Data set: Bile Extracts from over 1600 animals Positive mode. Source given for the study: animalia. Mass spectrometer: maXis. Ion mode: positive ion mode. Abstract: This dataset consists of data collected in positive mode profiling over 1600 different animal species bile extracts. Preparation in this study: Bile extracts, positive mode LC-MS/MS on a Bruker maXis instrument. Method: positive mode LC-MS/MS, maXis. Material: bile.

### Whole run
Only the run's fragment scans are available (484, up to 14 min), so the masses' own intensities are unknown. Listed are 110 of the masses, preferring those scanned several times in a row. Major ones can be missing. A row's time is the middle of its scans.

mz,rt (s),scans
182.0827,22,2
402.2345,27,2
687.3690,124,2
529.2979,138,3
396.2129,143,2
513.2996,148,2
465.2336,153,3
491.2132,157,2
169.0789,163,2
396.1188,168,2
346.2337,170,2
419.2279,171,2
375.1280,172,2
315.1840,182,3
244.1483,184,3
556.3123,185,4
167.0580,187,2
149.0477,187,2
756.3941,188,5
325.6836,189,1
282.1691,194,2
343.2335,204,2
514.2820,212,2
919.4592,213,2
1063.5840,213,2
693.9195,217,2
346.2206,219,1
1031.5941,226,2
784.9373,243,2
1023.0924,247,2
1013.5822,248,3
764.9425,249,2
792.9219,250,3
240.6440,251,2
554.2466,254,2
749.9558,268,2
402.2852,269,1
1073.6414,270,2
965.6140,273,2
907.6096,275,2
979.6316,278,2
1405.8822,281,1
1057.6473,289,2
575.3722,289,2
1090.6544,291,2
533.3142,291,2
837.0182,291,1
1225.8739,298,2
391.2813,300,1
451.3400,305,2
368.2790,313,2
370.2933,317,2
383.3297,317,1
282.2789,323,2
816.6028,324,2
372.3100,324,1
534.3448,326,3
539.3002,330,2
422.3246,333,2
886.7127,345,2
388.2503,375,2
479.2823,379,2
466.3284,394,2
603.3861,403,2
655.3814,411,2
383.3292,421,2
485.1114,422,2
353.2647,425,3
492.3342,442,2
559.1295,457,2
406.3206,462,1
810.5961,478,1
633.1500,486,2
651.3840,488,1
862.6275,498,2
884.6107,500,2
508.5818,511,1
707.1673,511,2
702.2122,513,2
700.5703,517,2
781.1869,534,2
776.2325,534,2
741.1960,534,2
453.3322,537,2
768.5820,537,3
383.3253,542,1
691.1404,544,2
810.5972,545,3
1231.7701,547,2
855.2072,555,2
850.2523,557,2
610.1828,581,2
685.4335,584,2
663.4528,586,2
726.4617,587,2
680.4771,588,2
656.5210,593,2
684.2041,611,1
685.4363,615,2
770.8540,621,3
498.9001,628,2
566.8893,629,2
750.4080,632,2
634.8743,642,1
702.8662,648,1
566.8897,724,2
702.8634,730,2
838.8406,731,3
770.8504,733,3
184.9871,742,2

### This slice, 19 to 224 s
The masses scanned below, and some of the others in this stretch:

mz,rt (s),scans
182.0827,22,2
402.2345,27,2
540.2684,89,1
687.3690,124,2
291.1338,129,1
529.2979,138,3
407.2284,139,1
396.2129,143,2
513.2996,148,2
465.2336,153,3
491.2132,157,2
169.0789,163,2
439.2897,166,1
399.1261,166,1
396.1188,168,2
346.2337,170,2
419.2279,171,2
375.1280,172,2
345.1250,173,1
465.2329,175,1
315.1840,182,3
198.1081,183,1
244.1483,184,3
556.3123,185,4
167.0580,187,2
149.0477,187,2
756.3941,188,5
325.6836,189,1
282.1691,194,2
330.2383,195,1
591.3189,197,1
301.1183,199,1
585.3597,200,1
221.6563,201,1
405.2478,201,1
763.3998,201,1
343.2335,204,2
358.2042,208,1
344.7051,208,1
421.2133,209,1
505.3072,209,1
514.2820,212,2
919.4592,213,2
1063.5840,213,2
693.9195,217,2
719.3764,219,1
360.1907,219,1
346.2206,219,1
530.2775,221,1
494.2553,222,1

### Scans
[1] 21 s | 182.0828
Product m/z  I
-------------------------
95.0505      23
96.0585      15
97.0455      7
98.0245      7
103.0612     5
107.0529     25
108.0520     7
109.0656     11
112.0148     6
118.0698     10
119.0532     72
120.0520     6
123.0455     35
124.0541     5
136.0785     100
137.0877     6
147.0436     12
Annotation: Mass differences fit CH2O2 to 136.0785. Fragments with one fitting formula: 98.0245 C4H4NO2+.

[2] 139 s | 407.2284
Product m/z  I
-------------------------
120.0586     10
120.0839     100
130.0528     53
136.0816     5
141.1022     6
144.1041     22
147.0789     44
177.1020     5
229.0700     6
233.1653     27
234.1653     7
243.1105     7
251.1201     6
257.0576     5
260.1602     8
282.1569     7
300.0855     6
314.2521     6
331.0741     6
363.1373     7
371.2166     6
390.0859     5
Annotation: Assigned product ions: 260.1602 C11H22N3O4+, 243.1105 C9H15N4O4+, 233.1653 C14H21N2O+, 144.1041 C7H14NO2+. Ion formula probably C20H31N4O5+. Confidence 0.90.

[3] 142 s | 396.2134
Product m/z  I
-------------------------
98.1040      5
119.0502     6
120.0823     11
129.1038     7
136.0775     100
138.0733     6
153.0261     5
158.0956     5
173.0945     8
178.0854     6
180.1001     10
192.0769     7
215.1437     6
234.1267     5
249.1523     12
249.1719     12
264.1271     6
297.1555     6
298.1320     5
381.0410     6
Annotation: Fragments with one fitting formula: 136.0775 C8H10NO+, 120.0823 C8H10N+. Commonly read as 136.0775 (tyrosine immonium), though other structures fit.

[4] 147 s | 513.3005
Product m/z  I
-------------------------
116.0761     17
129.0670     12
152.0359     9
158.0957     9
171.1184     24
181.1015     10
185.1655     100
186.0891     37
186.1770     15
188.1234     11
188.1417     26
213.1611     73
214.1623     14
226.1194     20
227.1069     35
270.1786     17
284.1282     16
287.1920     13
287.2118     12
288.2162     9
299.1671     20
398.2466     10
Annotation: Fragment formulas: 213.1611 C11H21N2O2+, 186.0891 C7H12N3O3+, 185.1655 C10H21N2O+, 171.1184 C13H15+. Ion C23H41N6O7+, likely [M+H]+ of C23H40N6O7; structure open. Confidence 0.82.

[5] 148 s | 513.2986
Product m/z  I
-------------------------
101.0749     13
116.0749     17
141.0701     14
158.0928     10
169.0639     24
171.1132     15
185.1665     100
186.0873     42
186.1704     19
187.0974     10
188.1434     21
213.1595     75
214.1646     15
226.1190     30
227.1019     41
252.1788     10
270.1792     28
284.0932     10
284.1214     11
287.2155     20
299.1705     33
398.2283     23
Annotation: Assigned product ions: 270.1792 C8H24N5O5+, 226.1190 C10H16N3O3+, 186.0873 C7H12N3O3+, 185.1665 C10H21N2O+. Ion C23H41N6O7+, likely [M+H]+ of C23H40N6O7; structure open. Confidence 0.82.

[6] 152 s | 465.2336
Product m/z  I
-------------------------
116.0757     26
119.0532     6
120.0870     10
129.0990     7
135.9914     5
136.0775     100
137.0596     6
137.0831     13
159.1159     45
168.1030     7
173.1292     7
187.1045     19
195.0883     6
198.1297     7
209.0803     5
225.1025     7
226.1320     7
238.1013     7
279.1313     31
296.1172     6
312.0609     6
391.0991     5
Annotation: Assigned ions: 279.1313 C9H19N4O6+, 136.0775 C8H10NO+. Ion C22H33N4O7+, likely [M+H]+ of C22H32N4O7; structure open. Confidence 0.77.
Chance of each structure for C22H32N4O7 [M+H]+:
- CC(C)C(NC(=O)C(N)CO)C(=O)NC(Cc1ccc(O)cc1)C(=O)N1CCCC1C(=O)O (in silico), p=0.12
- not listed, p=0.88

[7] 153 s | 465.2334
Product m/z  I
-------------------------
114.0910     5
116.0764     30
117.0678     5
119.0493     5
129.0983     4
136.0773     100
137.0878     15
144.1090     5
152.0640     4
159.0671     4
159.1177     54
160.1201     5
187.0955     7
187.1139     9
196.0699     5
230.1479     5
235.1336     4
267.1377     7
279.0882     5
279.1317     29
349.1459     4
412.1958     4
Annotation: Ion C22H33N4O7+, likely [M+H]+ of C22H32N4O7; structure open. A better scan would help confirm this. Confidence 0.71.

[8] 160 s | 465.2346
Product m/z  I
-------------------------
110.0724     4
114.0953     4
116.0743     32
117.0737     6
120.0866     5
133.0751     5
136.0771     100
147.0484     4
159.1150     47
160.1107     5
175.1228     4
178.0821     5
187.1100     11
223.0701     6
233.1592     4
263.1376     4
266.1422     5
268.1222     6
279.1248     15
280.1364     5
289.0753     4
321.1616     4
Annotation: Ion formula probably C22H33N4O7+. Confidence 0.56.

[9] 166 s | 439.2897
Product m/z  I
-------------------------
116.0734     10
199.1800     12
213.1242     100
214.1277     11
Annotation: Fragments: 213.1242 C10H17N2O3+, 199.1800 C11H23N2O+. [M+H]+ of C22H38N4O5; a weak lead is CCC(C)C(N)C(=O)NC(CC(C)C)C(=O)N1CCCC1C(=O)N1CCCC1C(=O)O or something close to it. Confidence 0.51.
Chance of each structure for C22H38N4O5 [M+H]+:
- CCC(C)C(N)C(=O)NC(CC(C)C)C(=O)N1CCCC1C(=O)N1CCCC1C(=O)O, p=0.15
- CCC(C)C(NC(=O)C(N)CC(C)C)C(=O)N1CCCC1C(=O)N1CCCC1C(=O)O (in silico), p=0.06
- CC(C)CC(N)C(=O)NC(CC(C)C)C(=O)N1CCCC1C(=O)N1CCCC1C(=O)O (in silico), p=0.05
- CCC(C)C(N)C(=O)NC(C(=O)N1CCCC1C(=O)N1CCCC1C(=O)O)C(C)CC (in silico), p=0.04
- not listed, p=0.70

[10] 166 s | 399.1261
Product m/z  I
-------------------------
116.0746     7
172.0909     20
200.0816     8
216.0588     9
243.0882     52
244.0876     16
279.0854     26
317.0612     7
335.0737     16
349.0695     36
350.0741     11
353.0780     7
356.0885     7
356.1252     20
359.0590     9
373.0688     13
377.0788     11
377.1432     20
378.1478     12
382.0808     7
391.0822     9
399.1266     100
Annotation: Mass differences fit HNCO to 356.1252. Peaks explained: 356.1252 C16H19N3NaO5+, 356.0885 C15H15N3NaO6+, 353.0780 C16H14N2NaO6+. Tentatively Riboflavin, Cc1cc2nc3c(=O)[nH]c(=O)nc-3n(CC(O)C(O)C(O)CO)c2cc1C (C17H20N4O6, [M+Na]+). Confidence 0.58.
Chance of each structure for C17H20N4O6 [M+Na]+:
- Riboflavin, Cc1cc2nc3c(=O)[nH]c(=O)nc-3n(CC(O)C(O)C(O)CO)c2cc1C, p=0.58
- not listed, p=0.42

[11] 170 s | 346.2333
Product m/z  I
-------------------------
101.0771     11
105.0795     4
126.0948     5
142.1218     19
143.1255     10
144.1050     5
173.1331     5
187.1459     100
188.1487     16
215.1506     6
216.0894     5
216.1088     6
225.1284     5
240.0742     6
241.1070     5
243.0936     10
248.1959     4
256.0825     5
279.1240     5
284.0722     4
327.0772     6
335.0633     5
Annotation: Ion formula probably C16H32N3O5+. A better scan would help confirm this. Confidence 0.75.
Chance of each structure for C16H31N3O5 [M+H]+:
- Thr-Ile-Ile, CCC(C)C(NC(=O)C(NC(=O)C(N)C(C)O)C(C)CC)C(=O)O, p=0.27
- Thr-Leu-Ile, CCC(C)C(NC(=O)C(CC(C)C)NC(=O)C(N)C(C)O)C(=O)O, p=0.14
- Thr-Leu-Leu, CC(C)CC(NC(=O)C(CC(C)C)NC(=O)C(N)C(C)O)C(=O)O, p=0.06
- Thr-Ile-Leu, CCC(C)C(NC(=O)C(N)C(C)O)C(=O)NC(CC(C)C)C(=O)O, p=0.06
- not listed, p=0.47

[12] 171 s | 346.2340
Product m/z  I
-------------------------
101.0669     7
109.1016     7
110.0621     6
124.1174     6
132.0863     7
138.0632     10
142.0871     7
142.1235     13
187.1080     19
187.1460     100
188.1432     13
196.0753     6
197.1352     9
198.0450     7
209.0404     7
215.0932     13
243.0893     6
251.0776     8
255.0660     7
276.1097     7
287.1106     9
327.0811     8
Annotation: Ion formula probably C16H32N3O5+. A better scan would help confirm this. Confidence 0.73.
Chance of each structure for C16H31N3O5 [M+H]+:
- Thr-Ile-Ile, CCC(C)C(NC(=O)C(NC(=O)C(N)C(C)O)C(C)CC)C(=O)O, p=0.25
- Thr-Ile-Leu, CCC(C)C(NC(=O)C(N)C(C)O)C(=O)NC(CC(C)C)C(=O)O, p=0.07
- Thr-Leu-Ile, CCC(C)C(NC(=O)C(CC(C)C)NC(=O)C(N)C(C)O)C(=O)O, p=0.06
- Thr-Leu-Leu, CC(C)CC(NC(=O)C(CC(C)C)NC(=O)C(N)C(C)O)C(=O)O, p=0.06
- not listed, p=0.56

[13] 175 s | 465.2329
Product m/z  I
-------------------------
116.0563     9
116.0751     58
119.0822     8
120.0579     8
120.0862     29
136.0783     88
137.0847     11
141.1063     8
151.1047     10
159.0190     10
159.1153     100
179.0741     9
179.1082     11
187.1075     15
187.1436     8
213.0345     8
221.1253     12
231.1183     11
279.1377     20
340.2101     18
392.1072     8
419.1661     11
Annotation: Assigned product ions: 221.1253 C7H17N4O4+, 187.1075 C8H15N2O3+. Ion formula probably C22H33N4O7+.

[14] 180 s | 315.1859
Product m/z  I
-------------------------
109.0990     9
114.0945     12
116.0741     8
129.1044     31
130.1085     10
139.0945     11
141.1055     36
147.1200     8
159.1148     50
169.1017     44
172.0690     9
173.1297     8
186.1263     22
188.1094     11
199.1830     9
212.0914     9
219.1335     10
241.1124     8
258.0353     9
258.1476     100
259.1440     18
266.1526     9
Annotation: Fragments with one fitting formula: 129.1044 C6H13N2O+.

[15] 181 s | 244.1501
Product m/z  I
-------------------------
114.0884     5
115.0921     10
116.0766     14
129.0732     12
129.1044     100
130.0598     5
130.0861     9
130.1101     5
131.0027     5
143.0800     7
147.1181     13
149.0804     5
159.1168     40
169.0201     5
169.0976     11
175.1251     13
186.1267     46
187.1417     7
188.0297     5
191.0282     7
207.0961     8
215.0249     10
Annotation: Fragments with one fitting formula: 129.1044 C6H13N2O+.

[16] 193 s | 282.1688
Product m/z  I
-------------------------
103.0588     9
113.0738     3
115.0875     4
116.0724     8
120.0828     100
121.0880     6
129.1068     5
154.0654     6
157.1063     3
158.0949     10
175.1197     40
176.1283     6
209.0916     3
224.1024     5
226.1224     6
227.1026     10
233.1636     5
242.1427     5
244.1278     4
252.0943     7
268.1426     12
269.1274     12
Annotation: Fragments with one fitting formula: 116.0724 C5H10NO2+. Candidate ion formulas, none certain: C15H24NO4+ 0.46.

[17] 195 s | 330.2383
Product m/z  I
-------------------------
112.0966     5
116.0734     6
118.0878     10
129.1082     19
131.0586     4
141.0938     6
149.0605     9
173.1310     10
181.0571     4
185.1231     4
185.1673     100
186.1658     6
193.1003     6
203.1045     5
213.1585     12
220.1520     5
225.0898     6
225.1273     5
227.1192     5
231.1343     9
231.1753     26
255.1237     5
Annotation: Ion C16H32N3O4+, likely [M+H]+ of C16H31N3O4; structure open. Confidence 0.78.
Chance of each structure for C16H31N3O4 [M+H]+:
- Leu-Val-Val, CC(C)CC(N)C(=O)NC(C(=O)NC(C(=O)O)C(C)C)C(C)C, p=0.23
- Val-Ile-Val, CCC(C)C(NC(=O)C(N)C(C)C)C(=O)NC(C(=O)O)C(C)C, p=0.10
- Val-Leu-Val, CC(C)CC(NC(=O)C(N)C(C)C)C(=O)NC(C(=O)O)C(C)C, p=0.06
- not listed, p=0.61

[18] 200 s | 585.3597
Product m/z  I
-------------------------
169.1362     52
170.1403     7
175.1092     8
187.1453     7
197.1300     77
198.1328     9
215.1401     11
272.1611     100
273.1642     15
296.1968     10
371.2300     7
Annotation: Fragments: 272.1611 C12H22N3O4+, 215.1401 C10H19N2O3+, 197.1300 C10H17N2O2+, 175.1092 C7H15N2O3+. Ion formula probably C27H49N6O8+. Confidence 0.52.
Chance of each structure for C27H48N6O8 [M+H]+:
- CC(C)CC(NC(=O)CNC(=O)C(CCO)NC(=O)C(NC(=O)C(NC(=O)C1CCCN1)C(C)C)C(C)C)C(=O)O (in silico), p=0.12
- not listed, p=0.88

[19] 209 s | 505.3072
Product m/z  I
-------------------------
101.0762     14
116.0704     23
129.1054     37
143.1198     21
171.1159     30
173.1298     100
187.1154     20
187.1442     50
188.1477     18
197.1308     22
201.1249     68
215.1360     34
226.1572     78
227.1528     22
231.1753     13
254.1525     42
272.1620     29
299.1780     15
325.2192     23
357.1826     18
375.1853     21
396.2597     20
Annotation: Fragments with one fitting formula: 143.1198 C7H15N2O+, 116.0704 C5H10NO2+.

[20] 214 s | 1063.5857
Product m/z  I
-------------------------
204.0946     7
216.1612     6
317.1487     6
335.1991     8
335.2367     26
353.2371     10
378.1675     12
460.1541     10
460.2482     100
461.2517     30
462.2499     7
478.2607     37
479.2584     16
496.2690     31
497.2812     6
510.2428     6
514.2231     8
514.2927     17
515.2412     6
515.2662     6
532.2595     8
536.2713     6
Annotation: Ion C52H91N2O16S2+, likely [2M+H]+ of C26H45NO8S; structure open. This ion alone may not settle the call. Confidence 0.85.

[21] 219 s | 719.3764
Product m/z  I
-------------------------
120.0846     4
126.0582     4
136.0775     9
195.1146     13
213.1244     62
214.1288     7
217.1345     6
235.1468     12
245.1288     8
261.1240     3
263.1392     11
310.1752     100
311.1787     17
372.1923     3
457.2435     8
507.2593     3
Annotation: Ion formula probably C33H56KN6O9+. This ion alone may not settle the call. Confidence 0.54.

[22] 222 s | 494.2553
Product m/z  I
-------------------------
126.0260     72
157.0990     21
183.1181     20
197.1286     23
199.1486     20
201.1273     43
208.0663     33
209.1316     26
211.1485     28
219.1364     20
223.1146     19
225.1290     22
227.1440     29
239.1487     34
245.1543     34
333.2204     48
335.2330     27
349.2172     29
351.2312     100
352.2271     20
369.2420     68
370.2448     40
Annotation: Fragments: 369.2420 C24H33O3+, 351.2312 C24H31O2+, 333.2204 C24H29O+, 201.1273 C14H17O+. Ion formula probably C26H40NO6S+. Confidence 0.88. Likely class: Steroids and steroid derivatives.

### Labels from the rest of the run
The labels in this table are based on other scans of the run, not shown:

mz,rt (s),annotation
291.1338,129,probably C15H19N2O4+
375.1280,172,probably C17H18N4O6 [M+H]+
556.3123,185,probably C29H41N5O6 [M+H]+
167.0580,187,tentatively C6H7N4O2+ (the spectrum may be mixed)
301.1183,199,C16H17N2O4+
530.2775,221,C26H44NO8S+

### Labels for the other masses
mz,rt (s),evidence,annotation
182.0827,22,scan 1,no label
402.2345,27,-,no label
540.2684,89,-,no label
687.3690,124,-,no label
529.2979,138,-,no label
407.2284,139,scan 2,tentatively C20H31N4O5+
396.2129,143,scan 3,no label
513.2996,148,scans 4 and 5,probably C23H40N6O7 [M+H]+
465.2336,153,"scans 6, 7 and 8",probably C22H32N4O7 [M+H]+
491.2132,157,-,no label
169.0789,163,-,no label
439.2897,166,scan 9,"tentatively CCC(C)C(N)C(=O)NC(CC(C)C)C(=O)N1CCCC1C(=O)N1CCCC1C(=O)O or an isomer, C22H38N4O5 [M+H]+"
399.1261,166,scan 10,"tentatively Riboflavin, C17H20N4O6 [M+Na]+"
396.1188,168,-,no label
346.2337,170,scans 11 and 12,tentatively C16H32N3O5+
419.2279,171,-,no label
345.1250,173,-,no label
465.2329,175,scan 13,tentatively C22H33N4O7+
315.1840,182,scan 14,no label
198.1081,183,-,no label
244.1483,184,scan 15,no label
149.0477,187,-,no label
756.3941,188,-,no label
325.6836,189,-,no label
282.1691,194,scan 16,no label
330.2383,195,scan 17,probably C16H31N3O4 [M+H]+
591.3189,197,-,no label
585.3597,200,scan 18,tentatively C27H49N6O8+
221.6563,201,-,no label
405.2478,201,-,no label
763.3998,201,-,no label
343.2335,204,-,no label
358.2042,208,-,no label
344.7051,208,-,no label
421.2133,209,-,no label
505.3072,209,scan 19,no label
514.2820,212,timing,probably [M+H-H2O]+ of the molecule that gives 1063.5840 (C26H45NO8S)
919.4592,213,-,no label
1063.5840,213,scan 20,probably C26H45NO8S [2M+H]+
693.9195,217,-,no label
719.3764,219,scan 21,tentatively C33H56KN6O9+
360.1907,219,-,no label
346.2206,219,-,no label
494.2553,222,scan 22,tentatively C26H40NO6S+

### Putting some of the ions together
- At 213 s, 2 masses probably come from one molecule, C26H45NO8S: 1063.5840 [2M+H]+ and 514.2820 [M+H-H2O]+.